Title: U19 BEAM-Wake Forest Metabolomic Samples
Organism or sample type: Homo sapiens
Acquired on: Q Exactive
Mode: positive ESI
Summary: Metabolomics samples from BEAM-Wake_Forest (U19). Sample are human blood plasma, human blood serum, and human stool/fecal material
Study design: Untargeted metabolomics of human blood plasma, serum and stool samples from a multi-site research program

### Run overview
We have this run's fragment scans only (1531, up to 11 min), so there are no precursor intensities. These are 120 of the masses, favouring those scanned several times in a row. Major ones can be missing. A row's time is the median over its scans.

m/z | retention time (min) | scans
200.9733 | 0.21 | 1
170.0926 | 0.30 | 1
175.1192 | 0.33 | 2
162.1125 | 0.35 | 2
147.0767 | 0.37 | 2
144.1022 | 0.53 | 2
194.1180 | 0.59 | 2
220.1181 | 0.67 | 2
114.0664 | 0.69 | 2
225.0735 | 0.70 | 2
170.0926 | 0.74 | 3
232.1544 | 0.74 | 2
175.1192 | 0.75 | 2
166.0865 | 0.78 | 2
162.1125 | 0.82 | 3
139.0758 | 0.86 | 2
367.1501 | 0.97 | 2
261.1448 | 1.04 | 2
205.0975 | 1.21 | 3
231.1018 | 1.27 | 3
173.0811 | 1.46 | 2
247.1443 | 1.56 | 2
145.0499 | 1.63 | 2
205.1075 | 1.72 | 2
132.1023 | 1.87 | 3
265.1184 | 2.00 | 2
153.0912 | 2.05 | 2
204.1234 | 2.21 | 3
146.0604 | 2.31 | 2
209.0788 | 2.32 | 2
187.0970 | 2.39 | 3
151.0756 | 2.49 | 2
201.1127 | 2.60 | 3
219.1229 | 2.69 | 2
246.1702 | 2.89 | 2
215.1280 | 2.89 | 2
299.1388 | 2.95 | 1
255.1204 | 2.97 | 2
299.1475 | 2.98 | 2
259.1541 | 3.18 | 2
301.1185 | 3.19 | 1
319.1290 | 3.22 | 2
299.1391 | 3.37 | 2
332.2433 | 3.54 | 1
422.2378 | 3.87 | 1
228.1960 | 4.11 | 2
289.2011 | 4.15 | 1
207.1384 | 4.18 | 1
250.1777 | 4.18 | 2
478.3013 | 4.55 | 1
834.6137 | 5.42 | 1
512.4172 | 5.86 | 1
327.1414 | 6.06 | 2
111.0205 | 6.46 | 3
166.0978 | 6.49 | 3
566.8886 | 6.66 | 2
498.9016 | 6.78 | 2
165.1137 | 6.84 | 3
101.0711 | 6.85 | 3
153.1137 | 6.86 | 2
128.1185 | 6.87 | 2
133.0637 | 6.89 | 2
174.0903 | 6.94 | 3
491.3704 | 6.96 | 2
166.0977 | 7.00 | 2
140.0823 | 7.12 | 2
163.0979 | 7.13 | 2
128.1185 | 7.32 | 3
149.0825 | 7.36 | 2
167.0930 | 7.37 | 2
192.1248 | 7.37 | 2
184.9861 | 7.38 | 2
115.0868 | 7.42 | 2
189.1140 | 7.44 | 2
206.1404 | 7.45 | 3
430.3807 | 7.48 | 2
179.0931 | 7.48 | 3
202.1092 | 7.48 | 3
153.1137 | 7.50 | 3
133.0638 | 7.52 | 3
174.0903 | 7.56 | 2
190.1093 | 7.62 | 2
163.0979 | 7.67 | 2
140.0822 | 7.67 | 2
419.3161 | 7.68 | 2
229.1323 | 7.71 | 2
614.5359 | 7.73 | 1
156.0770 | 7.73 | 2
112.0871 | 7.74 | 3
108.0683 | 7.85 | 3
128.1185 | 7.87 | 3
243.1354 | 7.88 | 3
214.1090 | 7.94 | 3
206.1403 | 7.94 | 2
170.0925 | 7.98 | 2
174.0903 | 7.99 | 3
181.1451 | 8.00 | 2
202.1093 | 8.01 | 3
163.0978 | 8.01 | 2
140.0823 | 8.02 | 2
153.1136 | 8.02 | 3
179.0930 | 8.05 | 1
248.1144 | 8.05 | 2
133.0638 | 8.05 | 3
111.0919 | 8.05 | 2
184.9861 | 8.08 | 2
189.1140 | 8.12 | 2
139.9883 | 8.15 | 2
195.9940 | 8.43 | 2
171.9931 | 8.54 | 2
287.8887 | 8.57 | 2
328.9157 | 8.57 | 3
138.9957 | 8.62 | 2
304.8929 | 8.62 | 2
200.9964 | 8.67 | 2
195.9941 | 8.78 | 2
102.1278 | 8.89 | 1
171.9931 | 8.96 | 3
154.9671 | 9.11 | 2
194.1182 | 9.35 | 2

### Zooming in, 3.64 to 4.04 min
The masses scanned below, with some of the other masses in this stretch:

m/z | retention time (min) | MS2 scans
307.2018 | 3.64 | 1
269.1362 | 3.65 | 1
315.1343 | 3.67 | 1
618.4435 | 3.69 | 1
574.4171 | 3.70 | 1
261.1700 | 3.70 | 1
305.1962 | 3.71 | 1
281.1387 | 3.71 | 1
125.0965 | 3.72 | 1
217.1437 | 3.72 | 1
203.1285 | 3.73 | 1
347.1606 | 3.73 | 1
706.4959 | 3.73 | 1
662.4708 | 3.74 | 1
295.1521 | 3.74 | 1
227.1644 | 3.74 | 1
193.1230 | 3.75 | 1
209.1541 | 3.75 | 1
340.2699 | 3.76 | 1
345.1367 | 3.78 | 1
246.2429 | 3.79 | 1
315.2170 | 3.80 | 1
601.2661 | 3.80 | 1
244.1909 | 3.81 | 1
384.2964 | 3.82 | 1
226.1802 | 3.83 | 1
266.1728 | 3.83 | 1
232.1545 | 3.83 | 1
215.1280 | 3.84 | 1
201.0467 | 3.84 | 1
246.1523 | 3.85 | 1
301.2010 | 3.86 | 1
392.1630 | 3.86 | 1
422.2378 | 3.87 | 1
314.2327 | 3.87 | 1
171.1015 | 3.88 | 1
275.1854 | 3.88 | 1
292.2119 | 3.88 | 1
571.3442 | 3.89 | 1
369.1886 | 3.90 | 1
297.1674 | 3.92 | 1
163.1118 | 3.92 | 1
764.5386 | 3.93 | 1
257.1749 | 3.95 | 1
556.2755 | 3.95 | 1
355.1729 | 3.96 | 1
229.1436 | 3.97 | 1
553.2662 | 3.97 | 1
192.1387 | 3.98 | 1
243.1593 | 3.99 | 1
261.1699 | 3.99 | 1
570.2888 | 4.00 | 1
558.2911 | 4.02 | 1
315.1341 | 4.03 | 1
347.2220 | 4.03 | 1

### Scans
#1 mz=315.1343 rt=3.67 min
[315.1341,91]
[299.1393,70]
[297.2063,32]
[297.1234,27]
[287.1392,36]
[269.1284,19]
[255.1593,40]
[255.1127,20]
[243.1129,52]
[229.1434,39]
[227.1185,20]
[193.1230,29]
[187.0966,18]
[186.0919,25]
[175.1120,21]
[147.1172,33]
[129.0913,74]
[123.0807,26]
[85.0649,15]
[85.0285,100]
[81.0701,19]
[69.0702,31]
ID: Best ion formula, uncertain: C17H19N2O4+.
Peaks:
  315.1341: precursor
  297.1234: C17H17N2O3+ loss of H2O
  287.1392: C16H19N2O3+ loss of CO
  269.1284: C16H17N2O2+ loss of CH2O2
  255.1127: C15H15N2O2+ loss of C2H4O2
  243.1129: C14H15N2O2+ loss of C3H4O2
  227.1185: C14H15N2O+ loss of C3H4O3
  187.0966: C9H15O4+ loss of C8H4N2
  186.0919: C12H12NO+ loss of C5H7NO3
  175.1120: C12H15O+ loss of C5H4N2O3
  147.1172: C11H15+ loss of C6H4N2O4
  129.0913: C7H13O2+ loss of C10H6N2O2
  123.0807: C8H11O+ loss of C9H8N2O3
  85.0649: C5H9O+
  85.0285: C4H5O2+
  81.0701: C6H9+
  69.0702: C5H9+

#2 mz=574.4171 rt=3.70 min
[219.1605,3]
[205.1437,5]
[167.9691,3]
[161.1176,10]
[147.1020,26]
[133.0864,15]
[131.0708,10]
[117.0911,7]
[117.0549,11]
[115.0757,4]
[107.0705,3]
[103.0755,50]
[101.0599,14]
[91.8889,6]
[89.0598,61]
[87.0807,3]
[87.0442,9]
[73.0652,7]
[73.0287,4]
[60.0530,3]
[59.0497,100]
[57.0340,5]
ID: Likely formula C27H56O11 ([M+NH4]+, ion C27H60NO11+). Class: Organooxygen compounds.
Peaks:
  205.1437: C10H21O4+
  161.1176: C8H17O3+
  147.1020: C7H15O3+
  133.0864: C6H13O3+
  131.0708: C6H11O3+
  117.0911: C6H13O2+
  117.0549: C5H9O3+
  103.0755: C5H11O2+
  101.0599: C5H9O2+
  89.0598: C4H9O2+
  87.0442: C4H7O2+
  73.0652: C4H9O+
  73.0287: C3H5O2+
  59.0497: C3H7O+
  57.0340: C3H5O+

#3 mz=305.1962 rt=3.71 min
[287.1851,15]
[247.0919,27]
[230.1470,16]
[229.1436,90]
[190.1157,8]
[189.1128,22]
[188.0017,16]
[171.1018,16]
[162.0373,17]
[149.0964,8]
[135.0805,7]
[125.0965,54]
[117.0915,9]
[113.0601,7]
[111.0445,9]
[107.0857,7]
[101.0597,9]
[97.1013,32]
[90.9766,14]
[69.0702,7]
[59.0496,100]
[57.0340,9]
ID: Likely formula C15H28O6 ([M+H]+, ion C15H29O6+).
Structure candidates for C15H28O6 [M+H]+, most likely first:
  9-[2-(2-hydroxypropoxy)propoxy]-9-oxononanoic acid, CC(O)COC(C)COC(=O)CCCCCCCC(=O)O: 5%
  bis(3-hydroxypropyl) nonanedioate, O=C(CCCCCCCC(=O)OCCCO)OCCCO: 4%
  bis(2-hydroxypropyl) nonanedioate, CC(O)COC(=O)CCCCCCCC(=O)OCC(C)O: 3%
  not listed: 88%
Peaks:
  287.1851: C15H27O5+ loss of H2O
  229.1436: C12H21O4+ loss of C3H8O2
  189.1128: C9H17O4+ loss of C6H12O2
  171.1018: C9H15O3+ loss of C6H14O3
  149.0964: C10H13O+
  135.0805: C9H11O+
  125.0965: C8H13O+ loss of C7H16O5
  117.0915: C6H13O2+ loss of C9H16O4
  113.0601: C6H9O2+ loss of C9H20O4
  111.0445: C6H7O2+
  107.0857: C8H11+
  101.0597: C5H9O2+
  97.1013: C7H13+
  69.0702: C5H9+
  59.0496: C3H7O+
  57.0340: C3H5O+

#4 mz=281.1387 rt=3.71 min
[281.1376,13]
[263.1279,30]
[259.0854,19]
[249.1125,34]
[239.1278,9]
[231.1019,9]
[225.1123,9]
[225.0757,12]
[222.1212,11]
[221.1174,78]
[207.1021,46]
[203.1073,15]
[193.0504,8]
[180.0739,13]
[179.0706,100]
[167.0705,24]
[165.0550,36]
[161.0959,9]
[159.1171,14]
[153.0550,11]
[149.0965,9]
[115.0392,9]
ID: Composition C15H21O5+; not identified further.
Peaks:
  281.1376: precursor
  263.1279: C15H19O4+ loss of H2O
  249.1125: C14H17O4+ loss of CH4O
  239.1278: C13H19O4+ loss of C2H2O
  231.1019: C14H15O3+
  225.1123: C12H17O4+ loss of C3H4O
  225.0757: C11H13O5+ loss of C4H8
  221.1174: C13H17O3+ loss of C2H4O2
  207.1021: C12H15O3+ loss of C3H6O2
  203.1073: C13H15O2+ loss of C2H6O3
  193.0504: C10H9O4+ loss of C5H12O
  179.0706: C10H11O3+ loss of C5H10O2
  167.0705: C9H11O3+ loss of C6H10O2
  165.0550: C9H9O3+ loss of C6H12O2
  161.0959: C11H13O+ loss of C4H8O4
  159.1171: C12H15+ loss of C3H6O5
  153.0550: C8H9O3+ loss of C7H12O2
  149.0965: C10H13O+ loss of C5H8O4
  115.0392: C5H7O3+ loss of C10H14O2

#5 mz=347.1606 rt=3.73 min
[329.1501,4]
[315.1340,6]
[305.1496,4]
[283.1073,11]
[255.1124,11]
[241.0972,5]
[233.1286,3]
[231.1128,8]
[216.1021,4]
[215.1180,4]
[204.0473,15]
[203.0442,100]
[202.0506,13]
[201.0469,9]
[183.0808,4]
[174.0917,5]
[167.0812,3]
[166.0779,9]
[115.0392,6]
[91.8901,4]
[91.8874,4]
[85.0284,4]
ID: Composition C18H23N2O5+; not identified further. A better scan would help confirm this.

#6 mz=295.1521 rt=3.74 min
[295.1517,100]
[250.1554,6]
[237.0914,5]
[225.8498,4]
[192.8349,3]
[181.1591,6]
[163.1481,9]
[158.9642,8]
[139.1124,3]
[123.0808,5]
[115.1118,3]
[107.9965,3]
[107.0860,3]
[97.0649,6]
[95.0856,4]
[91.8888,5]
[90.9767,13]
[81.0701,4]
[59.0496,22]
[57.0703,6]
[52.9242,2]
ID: Composition C14H24NaO5+; not identified further. Another ion of the same compound would help confirm this.
Peaks:
  295.1517: precursor
  181.1591: C12H21O+ loss of C2H3NaO4
  163.1481: C12H19+ loss of C2H5NaO5
  139.1124: C9H15O+ loss of C5H9NaO4
  123.0808: C8H11O+ loss of C6H13NaO4
  115.1118: C7H15O+ loss of C7H9NaO4
  107.0860: C8H11+ loss of C6H13NaO5
  97.0649: C6H9O+ loss of C8H15NaO4
  95.0856: C7H11+
  81.0701: C6H9+
  59.0496: C3H7O+
  57.0703: C4H9+

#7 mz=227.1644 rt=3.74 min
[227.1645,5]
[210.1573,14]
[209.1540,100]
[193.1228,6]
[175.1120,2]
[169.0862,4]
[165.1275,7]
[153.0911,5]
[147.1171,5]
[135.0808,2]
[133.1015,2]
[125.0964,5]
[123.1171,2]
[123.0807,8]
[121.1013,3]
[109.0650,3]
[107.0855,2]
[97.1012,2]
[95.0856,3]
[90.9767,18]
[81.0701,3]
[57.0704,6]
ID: Composition C13H23O3+; not identified further.
Peaks:
  227.1645: precursor
  209.1540: C13H21O2+ loss of H2O
  193.1228: C12H17O2+
  165.1275: C11H17O+ loss of C2H6O2
  153.0911: C9H13O2+ loss of C4H10O
  147.1171: C11H15+
  125.0964: C8H13O+ loss of C5H10O2
  123.0807: C8H11O+ loss of C5H12O2
  57.0704: C4H9+ loss of C9H14O3

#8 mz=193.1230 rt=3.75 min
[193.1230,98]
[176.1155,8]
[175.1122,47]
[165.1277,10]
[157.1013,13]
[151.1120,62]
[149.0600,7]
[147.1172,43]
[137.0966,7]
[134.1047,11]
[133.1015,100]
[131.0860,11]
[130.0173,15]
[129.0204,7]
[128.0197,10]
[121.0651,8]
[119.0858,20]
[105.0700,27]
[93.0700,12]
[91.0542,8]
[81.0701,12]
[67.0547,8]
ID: Composition C12H17O2+; not identified further.
Peaks:
  193.1230: precursor
  175.1122: C12H15O+ loss of H2O
  165.1277: C11H17O+ loss of CO
  157.1013: C12H13+ loss of 2 H2O
  151.1120: C10H15O+ loss of C2H2O
  149.0600: C9H9O2+ loss of C3H8
  147.1172: C11H15+ loss of CH2O2
  137.0966: C9H13O+ loss of C3H4O
  133.1015: C10H13+ loss of C2H4O2
  131.0860: C10H11+ loss of C2H6O2
  121.0651: C8H9O+ loss of C4H8O
  119.0858: C9H11+ loss of C3H6O2
  105.0700: C8H9+ loss of C4H8O2
  93.0700: C7H9+ loss of C5H8O2
  91.0542: C7H7+ loss of C5H10O2
  81.0701: C6H9+ loss of C6H8O2
  67.0547: C5H7+ loss of C7H10O2

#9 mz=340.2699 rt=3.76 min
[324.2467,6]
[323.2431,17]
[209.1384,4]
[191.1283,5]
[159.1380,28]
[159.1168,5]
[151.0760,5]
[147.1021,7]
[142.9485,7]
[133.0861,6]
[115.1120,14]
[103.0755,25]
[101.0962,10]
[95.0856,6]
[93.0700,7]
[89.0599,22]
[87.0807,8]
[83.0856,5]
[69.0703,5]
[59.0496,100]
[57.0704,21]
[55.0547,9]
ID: Likely formula C16H34O6 ([M+NH4]+, ion C16H38NO6+). Class: Organooxygen compounds.
Structure candidates for C16H34O6 [M+NH4]+, most likely first:
  CCCCOCCCOCCOCCOCCOCCOC (in silico): 17%
  CCCCCOCCOCCOCCOCCOCCOC: 10%
  not listed: 73%
Peaks:
  323.2431: C16H35O6+ loss of NH3
  209.1384: C9H21O5+ loss of C7H17NO
  159.1380: C9H19O2+
  159.1168: C12H15+
  151.0760: C9H11O2+
  147.1021: C7H15O3+
  133.0861: C6H13O3+
  115.1120: C7H15O+
  103.0755: C5H11O2+
  101.0962: C6H13O+
  95.0856: C7H11+
  93.0700: C7H9+
  89.0599: C4H9O2+
  87.0807: C5H11O+
  83.0856: C6H11+
  69.0703: C5H9+
  59.0496: C3H7O+
  57.0704: C4H9+
  55.0547: C4H7+

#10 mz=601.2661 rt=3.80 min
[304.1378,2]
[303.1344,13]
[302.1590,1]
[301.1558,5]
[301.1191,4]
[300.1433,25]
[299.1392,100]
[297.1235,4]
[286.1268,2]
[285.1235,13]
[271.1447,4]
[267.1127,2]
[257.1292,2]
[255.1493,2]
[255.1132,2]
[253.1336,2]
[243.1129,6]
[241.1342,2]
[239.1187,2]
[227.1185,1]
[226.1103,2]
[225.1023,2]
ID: Composition C33H37N4O7+; not identified further. Class: Tetrapyrroles and derivatives.
Peaks:
  303.1344: C16H19N2O4+
  301.1558: C17H21N2O3+
  299.1392: C17H19N2O3+
  297.1235: C17H17N2O3+
  285.1235: C16H17N2O3+
  243.1129: C14H15N2O2+

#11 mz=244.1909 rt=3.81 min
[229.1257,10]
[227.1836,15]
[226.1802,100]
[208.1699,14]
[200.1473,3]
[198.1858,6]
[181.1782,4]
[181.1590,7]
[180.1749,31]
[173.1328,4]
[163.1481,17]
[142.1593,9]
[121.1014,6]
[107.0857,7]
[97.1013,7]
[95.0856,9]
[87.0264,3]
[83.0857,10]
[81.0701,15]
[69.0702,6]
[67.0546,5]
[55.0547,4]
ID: Likely formula C13H25NO3 ([M+H]+, ion C13H26NO3+). Class: Fatty Acyls.
Structure candidates for C13H25NO3 [M+H]+, most likely first:
  13-amino-13-oxotridecanoic acid, NC(=O)CCCCCCCCCCCC(=O)O (in silico): 21%
  not listed: 79%
Peaks:
  226.1802: C13H24NO2+ loss of H2O
  208.1699: C13H22NO+ loss of 2 H2O
  198.1858: C12H24NO+ loss of CH2O2
  181.1590: C12H21O+ loss of CH5NO2
  180.1749: C12H22N+ loss of CH2O2 + H2O
  173.1328: C13H17+
  163.1481: C12H19+
  142.1593: C9H20N+ loss of C4H6O3
  121.1014: C9H13+
  107.0857: C8H11+
  97.1013: C7H13+ loss of C6H13NO3
  95.0856: C7H11+ loss of C6H15NO3
  83.0857: C6H11+ loss of C7H15NO3
  81.0701: C6H9+ loss of C7H17NO3
  69.0702: C5H9+ loss of C8H17NO3
  67.0546: C5H7+ loss of C8H19NO3

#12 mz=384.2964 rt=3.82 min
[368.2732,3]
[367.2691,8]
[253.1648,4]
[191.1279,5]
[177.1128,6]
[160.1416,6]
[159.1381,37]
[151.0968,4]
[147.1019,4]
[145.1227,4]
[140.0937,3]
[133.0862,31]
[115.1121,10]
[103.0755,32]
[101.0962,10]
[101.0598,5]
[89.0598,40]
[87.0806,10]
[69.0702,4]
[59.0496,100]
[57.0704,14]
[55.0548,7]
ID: Likely formula C18H38O7 ([M+NH4]+, ion C18H42NO7+). Class: Organooxygen compounds.
Structure candidates for C18H38O7 [M+NH4]+, most likely first:
  CCCCOCCCOCCOCCOCCOCCOCCOC (in silico): 7%
  CCCCCOCCOCCOCCOCCOCCOCCOC: 6%
  not listed: 87%
Peaks:
  367.2691: C18H39O7+ loss of NH3
  191.1279: C9H19O4+
  177.1128: C8H17O4+
  159.1381: C9H19O2+
  151.0968: C6H15O4+
  147.1019: C7H15O3+
  145.1227: C8H17O2+
  133.0862: C6H13O3+
  115.1121: C7H15O+
  103.0755: C5H11O2+
  101.0962: C6H13O+
  101.0598: C5H9O2+
  89.0598: C4H9O2+
  87.0806: C5H11O+
  69.0702: C5H9+
  59.0496: C3H7O+
  57.0704: C4H9+
  55.0548: C4H7+

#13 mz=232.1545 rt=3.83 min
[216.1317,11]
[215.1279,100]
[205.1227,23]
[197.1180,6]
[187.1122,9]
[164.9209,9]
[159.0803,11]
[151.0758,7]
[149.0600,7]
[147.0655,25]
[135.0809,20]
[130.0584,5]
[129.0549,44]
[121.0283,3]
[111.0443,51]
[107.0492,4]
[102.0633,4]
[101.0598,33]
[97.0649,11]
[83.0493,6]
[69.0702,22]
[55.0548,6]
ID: Composition C11H22NO4+; not identified further.
Peaks:
  215.1279: C11H19O4+ loss of NH3
  197.1180: C11H17O3+ loss of H2O + NH3
  151.0758: C9H11O2+
  147.0655: C6H11O4+ loss of C5H11N
  135.0809: C9H11O+
  129.0549: C6H9O3+ loss of C5H13NO
  111.0443: C6H7O2+
  107.0492: C7H7O+
  101.0598: C5H9O2+ loss of C6H13NO2
  97.0649: C6H9O+ loss of C5H13NO3
  83.0493: C5H7O+ loss of C6H15NO3
  69.0702: C5H9+ loss of C6H13NO4
  55.0548: C4H7+ loss of C7H15NO4

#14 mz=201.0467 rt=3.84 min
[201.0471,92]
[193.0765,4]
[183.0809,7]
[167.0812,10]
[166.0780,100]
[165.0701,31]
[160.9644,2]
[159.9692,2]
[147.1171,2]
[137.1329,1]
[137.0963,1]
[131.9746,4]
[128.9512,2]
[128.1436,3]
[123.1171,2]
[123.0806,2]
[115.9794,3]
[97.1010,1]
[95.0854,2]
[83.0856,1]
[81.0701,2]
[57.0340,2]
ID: Best ion formula, uncertain: C13H10Cl+. The call may need more than this one scan.
Structure candidates for C13H11ClO [M+H-H2O]+, most likely first:
  4-Chlorobenzhydrol, OC(c1ccccc1)c1ccc(Cl)cc1: 27%
  (2-chlorophenyl)(phenyl)methanol, OC(c1ccccc1)c1ccccc1Cl: 11%
  (3-chlorophenyl)-phenylmethanol, OC(c1ccccc1)c1cccc(Cl)c1: 3%
  not listed: 59%
Peaks:
  201.0471: precursor
  166.0780: C13H10+•
  165.0701: C13H9+ loss of HCl

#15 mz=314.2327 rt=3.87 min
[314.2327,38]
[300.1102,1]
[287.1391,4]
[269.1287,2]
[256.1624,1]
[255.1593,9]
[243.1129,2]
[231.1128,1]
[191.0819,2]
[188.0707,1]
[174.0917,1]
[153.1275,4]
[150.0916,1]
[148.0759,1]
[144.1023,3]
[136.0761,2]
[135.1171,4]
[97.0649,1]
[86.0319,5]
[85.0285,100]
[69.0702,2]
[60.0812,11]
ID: Fragments are those of a acylcarnitine. Mass fits CAR 10:1, C17H31NO4, as [M+H]+.
Peaks:
  314.2327: precursor
  255.1593: C14H23O4+ loss of C3H9N
  135.1171: C10H15+ loss of C7H17NO4
  85.0285: C4H5O2+
  60.0812: C3H10N+

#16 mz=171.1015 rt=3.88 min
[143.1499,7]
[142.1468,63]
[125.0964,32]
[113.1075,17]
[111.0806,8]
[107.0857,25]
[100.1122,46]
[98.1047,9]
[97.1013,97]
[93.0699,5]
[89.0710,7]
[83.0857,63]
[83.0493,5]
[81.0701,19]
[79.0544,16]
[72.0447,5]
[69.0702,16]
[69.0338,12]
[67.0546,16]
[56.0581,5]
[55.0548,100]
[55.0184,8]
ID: Composition C9H15O3+; not identified further.
Peaks:
  125.0964: C8H13O+ loss of CH2O2
  111.0806: C7H11O+ loss of C2H4O2
  107.0857: C8H11+ loss of CH2O2 + H2O
  97.1013: C7H13+ loss of C2H2O3
  93.0699: C7H9+ loss of C2H6O3
  83.0857: C6H11+ loss of C3H4O3
  83.0493: C5H7O+ loss of C4H8O2
  81.0701: C6H9+ loss of C3H6O3
  79.0544: C6H7+ loss of C3H8O3
  69.0702: C5H9+ loss of C4H6O3
  69.0338: C4H5O+ loss of C5H10O2
  67.0546: C5H7+ loss of C4H8O3
  55.0548: C4H7+ loss of C5H8O3
  55.0184: C3H3O+ loss of C6H12O2

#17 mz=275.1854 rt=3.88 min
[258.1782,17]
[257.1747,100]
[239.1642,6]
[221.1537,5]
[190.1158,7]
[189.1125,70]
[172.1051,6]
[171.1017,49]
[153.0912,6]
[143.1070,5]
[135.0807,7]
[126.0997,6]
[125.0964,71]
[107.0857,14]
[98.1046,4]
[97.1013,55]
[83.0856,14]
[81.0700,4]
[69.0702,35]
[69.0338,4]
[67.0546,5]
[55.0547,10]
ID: Likely formula C14H26O5 ([M+H]+, ion C14H27O5+). Class: Hydroxy acids and derivatives.
Peaks:
  257.1747: C14H25O4+ loss of H2O
  239.1642: C14H23O3+ loss of 2 H2O
  221.1537: C14H21O2+ loss of 3 H2O
  189.1125: C9H17O4+ loss of C5H10O
  171.1017: C9H15O3+ loss of C5H12O2
  143.1070: C8H15O2+ loss of C6H12O3
  135.0807: C9H11O+
  125.0964: C8H13O+ loss of C6H14O4
  107.0857: C8H11+
  97.1013: C7H13+ loss of C7H14O5
  83.0856: C6H11+ loss of C8H16O5
  69.0702: C5H9+
  67.0546: C5H7+
  55.0547: C4H7+

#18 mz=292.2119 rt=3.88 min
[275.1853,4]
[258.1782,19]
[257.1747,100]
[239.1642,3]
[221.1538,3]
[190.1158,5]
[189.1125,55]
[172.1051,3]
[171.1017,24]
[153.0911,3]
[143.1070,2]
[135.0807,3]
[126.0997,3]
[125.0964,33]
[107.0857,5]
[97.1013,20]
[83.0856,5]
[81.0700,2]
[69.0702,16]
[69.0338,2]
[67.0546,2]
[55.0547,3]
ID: Comes out with scan 17, and the two masses fit one molecule, C14H26O5, as [M+H]+ there and [M+NH4]+ here. Tentatively neopentyl glycol azelate, CC(C)(CO)COC(=O)CCCCCCCC(=O)O (C14H26O5, [M+NH4]+). Class: Hydroxy acids and derivatives.
Structure candidates for C14H26O5 [M+NH4]+, most likely first:
  neopentyl glycol azelate, CC(C)(CO)COC(=O)CCCCCCCC(=O)O: 54%
  9-(5-hydroxypentoxy)-9-oxononanoic acid, O=C(O)CCCCCCCC(=O)OCCCCCO: 4%
  not listed: 42%
Peaks:
  275.1853: C14H27O5+ loss of NH3
  257.1747: C14H25O4+ loss of H2O + NH3
  189.1125: C9H17O4+ loss of C5H13NO
  125.0964: C8H13O+
  107.0857: C8H11+
  97.1013: C7H13+ loss of C7H17NO5
  83.0856: C6H11+
  69.0702: C5H9+

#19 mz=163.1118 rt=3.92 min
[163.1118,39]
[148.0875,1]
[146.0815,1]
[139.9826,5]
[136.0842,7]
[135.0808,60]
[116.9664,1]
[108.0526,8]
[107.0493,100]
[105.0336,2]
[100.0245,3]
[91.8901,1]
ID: Composition C11H15O+; not identified further.
Structure candidates for C11H16O2 [M+H-H2O]+, most likely first:
  1-(4-ethoxyphenyl)propan-1-ol, CCOc1ccc(C(O)CC)cc1: 18%
  not listed: 82%
Peaks:
  163.1118: precursor
  135.0808: C9H11O+ loss of C2H4
  107.0493: C7H7O+ loss of C4H8

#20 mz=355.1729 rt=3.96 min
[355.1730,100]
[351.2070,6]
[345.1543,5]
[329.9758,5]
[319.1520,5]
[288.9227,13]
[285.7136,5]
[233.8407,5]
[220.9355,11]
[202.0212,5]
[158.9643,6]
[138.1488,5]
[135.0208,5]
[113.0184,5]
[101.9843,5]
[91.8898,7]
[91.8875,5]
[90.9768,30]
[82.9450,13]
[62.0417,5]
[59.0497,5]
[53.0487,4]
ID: Best ion formula, uncertain: C16H28NaO7+. Another ion of the same compound would help confirm this.

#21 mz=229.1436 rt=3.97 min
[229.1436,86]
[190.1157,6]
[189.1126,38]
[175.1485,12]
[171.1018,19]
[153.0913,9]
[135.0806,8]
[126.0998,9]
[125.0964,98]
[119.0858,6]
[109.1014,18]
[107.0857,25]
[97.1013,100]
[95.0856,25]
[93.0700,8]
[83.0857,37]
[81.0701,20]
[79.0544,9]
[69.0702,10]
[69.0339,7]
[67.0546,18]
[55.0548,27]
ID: Composition C12H21O4+; not identified further.
Peaks:
  229.1436: precursor
  189.1126: C9H17O4+ loss of C3H4
  171.1018: C9H15O3+ loss of C3H6O
  153.0913: C9H13O2+ loss of C3H8O2
  135.0806: C9H11O+
  125.0964: C8H13O+ loss of C4H8O3
  119.0858: C9H11+
  109.1014: C8H13+ loss of C4H8O4
  107.0857: C8H11+ loss of C4H10O4
  97.1013: C7H13+ loss of C5H8O4
  95.0856: C7H11+ loss of C5H10O4
  93.0700: C7H9+ loss of C5H12O4
  83.0857: C6H11+ loss of C6H10O4
  81.0701: C6H9+ loss of C6H12O4
  79.0544: C6H7+ loss of C6H14O4
  69.0702: C5H9+ loss of C7H12O4
  69.0339: C4H5O+ loss of C8H16O3
  67.0546: C5H7+ loss of C7H14O4
  55.0548: C4H7+ loss of C8H14O4

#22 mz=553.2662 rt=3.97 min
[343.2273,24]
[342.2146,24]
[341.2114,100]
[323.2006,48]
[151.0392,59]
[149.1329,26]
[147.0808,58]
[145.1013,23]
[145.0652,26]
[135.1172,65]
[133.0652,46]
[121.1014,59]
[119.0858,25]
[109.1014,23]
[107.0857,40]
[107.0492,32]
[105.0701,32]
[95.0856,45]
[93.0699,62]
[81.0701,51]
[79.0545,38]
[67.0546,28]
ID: By mass alone: 149.1329 C11H17+, 145.1013 C11H13+, 135.1172 C10H15+, 121.1014 C9H13+, 119.0858 C9H11+, 109.1014 C8H13+, 107.0857 C8H11+, 107.0492 C7H7O+, 105.0701 C8H9+, 95.0856 C7H11+, 93.0699 C7H9+, 81.0701 C6H9+, 79.0545 C6H7+, 67.0546 C5H7+. Ranked ion formulas (unconfirmed): C29H37N4O7+, score 0.23; C28H41O11+, score 0.11.

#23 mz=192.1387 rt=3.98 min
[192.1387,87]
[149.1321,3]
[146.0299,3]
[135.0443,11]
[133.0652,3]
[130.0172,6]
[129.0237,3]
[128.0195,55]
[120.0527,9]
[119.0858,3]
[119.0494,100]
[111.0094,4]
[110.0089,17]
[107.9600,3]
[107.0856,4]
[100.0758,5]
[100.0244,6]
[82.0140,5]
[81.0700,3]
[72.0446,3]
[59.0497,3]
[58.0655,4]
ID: Composition C12H18NO+; not identified further. Class: Benzene and substituted derivatives.
Peaks:
  192.1387: precursor
  119.0494: C8H7O+ loss of C4H11N
  100.0758: C5H10NO+ loss of C7H8
  58.0655: C3H8N+ loss of C9H10O

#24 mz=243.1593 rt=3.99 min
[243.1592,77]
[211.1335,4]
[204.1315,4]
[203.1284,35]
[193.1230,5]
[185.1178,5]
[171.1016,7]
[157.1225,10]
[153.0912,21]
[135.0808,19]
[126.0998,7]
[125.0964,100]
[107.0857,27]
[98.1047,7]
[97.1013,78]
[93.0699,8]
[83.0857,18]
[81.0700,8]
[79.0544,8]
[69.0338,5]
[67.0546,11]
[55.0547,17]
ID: Composition C13H23O4+; not identified further.
Peaks:
  243.1592: precursor
  211.1335: C12H19O3+ loss of CH4O
  203.1284: C10H19O4+ loss of C3H4
  193.1230: C12H17O2+
  185.1178: C10H17O3+ loss of C3H6O
  171.1016: C9H15O3+ loss of C4H8O
  157.1225: C9H17O2+ loss of C4H6O2
  153.0912: C9H13O2+ loss of C4H10O2
  125.0964: C8H13O+ loss of C5H10O3
  107.0857: C8H11+ loss of C5H12O4
  97.1013: C7H13+ loss of C6H10O4
  93.0699: C7H9+ loss of C6H14O4
  83.0857: C6H11+ loss of C7H12O4
  81.0700: C6H9+ loss of C7H14O4
  79.0544: C6H7+ loss of C7H16O4
  69.0338: C4H5O+ loss of C9H18O3
  67.0546: C5H7+ loss of C8H16O4
  55.0547: C4H7+ loss of C9H16O4

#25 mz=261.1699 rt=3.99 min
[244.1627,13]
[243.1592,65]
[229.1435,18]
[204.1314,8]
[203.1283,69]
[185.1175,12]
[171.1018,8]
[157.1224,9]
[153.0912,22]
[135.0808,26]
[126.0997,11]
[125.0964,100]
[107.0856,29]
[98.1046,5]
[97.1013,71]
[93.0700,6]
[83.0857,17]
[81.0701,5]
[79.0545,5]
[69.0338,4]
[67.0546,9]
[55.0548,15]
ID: Likely formula C13H24O5 ([M+H]+, ion C13H25O5+). Class: Fatty Acyls.
Structure candidates for C13H24O5 [M+H]+, most likely first:
  9-O-(3-hydroxypropyl) 1-O-methyl nonanedioate, COC(=O)CCCCCCCC(=O)OCCCO (in silico): 15%
  9-(4-hydroxybutoxy)-9-oxononanoic acid, O=C(O)CCCCCCCC(=O)OCCCCO: 4%
  not listed: 81%
Peaks:
  243.1592: C13H23O4+ loss of H2O
  229.1435: C12H21O4+ loss of CH4O
  203.1283: C10H19O4+ loss of C3H6O
  185.1175: C10H17O3+ loss of C3H8O2
  171.1018: C9H15O3+ loss of C4H10O2
  157.1224: C9H17O2+ loss of C4H8O3
  135.0808: C9H11O+
  125.0964: C8H13O+ loss of C5H12O4
  107.0856: C8H11+
  97.1013: C7H13+ loss of C6H12O5
  93.0700: C7H9+
  83.0857: C6H11+ loss of C7H14O5
  81.0701: C6H9+ loss of C7H16O5
  79.0545: C6H7+
  69.0338: C4H5O+ loss of C9H20O4
  67.0546: C5H7+ loss of C8H18O5
  55.0548: C4H7+

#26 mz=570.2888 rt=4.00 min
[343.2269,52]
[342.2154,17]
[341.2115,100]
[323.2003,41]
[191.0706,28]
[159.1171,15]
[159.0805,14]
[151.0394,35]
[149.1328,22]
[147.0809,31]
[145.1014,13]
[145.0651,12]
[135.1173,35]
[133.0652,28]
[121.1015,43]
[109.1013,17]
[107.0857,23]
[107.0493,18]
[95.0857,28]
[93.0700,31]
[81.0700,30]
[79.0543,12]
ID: Likely formula C28H40O11 ([M+NH4]+, ion C28H44NO11+).
Peaks:
  343.2269: C22H31O3+
  341.2115: C22H29O3+
  191.0706: C11H11O3+
  159.1171: C12H15+
  159.0805: C11H11O+
  151.0394: C8H7O3+
  149.1328: C11H17+
  147.0809: C10H11O+
  145.1014: C11H13+
  145.0651: C10H9O+
  135.1173: C10H15+
  133.0652: C9H9O+
  121.1015: C9H13+
  109.1013: C8H13+
  107.0857: C8H11+
  107.0493: C7H7O+
  95.0857: C7H11+
  93.0700: C7H9+
  81.0700: C6H9+
  79.0543: C6H7+

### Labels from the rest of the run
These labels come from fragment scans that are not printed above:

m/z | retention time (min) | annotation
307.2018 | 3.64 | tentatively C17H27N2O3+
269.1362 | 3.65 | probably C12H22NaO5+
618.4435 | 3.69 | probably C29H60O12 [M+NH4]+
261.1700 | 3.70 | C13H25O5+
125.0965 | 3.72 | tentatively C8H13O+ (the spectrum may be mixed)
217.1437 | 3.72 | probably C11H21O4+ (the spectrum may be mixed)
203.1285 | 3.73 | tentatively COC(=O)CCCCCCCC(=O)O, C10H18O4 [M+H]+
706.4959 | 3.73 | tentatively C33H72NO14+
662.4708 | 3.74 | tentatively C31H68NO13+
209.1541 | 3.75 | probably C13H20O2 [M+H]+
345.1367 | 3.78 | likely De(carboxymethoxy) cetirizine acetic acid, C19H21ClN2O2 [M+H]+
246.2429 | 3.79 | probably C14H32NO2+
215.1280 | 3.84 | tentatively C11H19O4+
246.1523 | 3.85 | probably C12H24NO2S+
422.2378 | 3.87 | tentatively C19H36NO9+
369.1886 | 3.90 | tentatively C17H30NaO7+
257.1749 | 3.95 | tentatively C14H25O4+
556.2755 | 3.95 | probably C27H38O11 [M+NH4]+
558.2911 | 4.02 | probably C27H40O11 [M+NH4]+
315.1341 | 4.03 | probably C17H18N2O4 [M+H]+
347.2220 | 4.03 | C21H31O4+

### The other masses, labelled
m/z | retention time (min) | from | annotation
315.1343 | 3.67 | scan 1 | tentatively C17H19N2O4+
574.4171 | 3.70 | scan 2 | probably C27H56O11 [M+NH4]+
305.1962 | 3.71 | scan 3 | probably C15H28O6 [M+H]+
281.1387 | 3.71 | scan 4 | C15H21O5+
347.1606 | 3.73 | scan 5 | probably C18H23N2O5+
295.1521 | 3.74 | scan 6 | probably C14H24NaO5+
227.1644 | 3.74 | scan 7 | C13H23O3+
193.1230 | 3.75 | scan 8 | C12H17O2+
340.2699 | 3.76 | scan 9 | probably C16H34O6 [M+NH4]+
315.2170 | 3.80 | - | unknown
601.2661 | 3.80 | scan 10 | C33H37N4O7+
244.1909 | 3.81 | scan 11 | probably C13H25NO3 [M+H]+
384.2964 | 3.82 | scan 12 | probably C18H38O7 [M+NH4]+
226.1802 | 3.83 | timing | probably [M+H-H2O]+ of the molecule that gives 244.1909 (C13H25NO3)
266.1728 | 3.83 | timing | probably [M+Na]+ of the molecule that gives 244.1909 (C13H25NO3)
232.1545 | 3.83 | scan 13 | C11H22NO4+
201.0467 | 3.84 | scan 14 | tentatively C13H10Cl+
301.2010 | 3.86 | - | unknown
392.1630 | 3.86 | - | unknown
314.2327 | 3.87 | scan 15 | CAR 10:1, C17H31NO4 [M+H]+
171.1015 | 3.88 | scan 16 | C9H15O3+
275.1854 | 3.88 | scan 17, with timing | probably [M+H]+ of the molecule that gives 292.2119 (tentatively neopentyl glycol azelate), usually a lab contaminant
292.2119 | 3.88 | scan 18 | tentatively neopentyl glycol azelate, C14H26O5 [M+NH4]+, usually a lab contaminant
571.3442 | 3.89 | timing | probably [2M+Na]+ of the molecule that gives 292.2119 (tentatively neopentyl glycol azelate), usually a lab contaminant
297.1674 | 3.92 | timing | probably [M+Na]+ of the molecule that gives 292.2119 (tentatively neopentyl glycol azelate), usually a lab contaminant
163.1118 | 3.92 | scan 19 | C11H15O+
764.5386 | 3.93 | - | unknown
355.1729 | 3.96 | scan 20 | tentatively C16H28NaO7+
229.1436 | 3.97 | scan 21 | C12H21O4+
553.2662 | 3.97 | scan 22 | unknown
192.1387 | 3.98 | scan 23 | C12H18NO+
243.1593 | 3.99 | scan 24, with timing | probably [M+H-H2O]+ of the molecule that gives 261.1699 (C13H24O5)
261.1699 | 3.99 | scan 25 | probably C13H24O5 [M+H]+
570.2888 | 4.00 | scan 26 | probably C28H40O11 [M+NH4]+

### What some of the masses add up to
- At 3.81 min, 3 masses probably come from one molecule, C13H25NO3: 244.1909 [M+H]+, 266.1728 [M+Na]+ and 226.1802 [M+H-H2O]+.
- At 3.88 min, 4 masses probably come from one molecule, tentatively neopentyl glycol azelate (C14H26O5), usually a lab contaminant: 292.2119 [M+NH4]+, 275.1854 [M+H]+, 297.1674 [M+Na]+ and 571.3442 [2M+Na]+.
- At 3.99 min, 2 masses probably come from one molecule, C13H24O5: 261.1699 [M+H]+ and 243.1593 [M+H-H2O]+.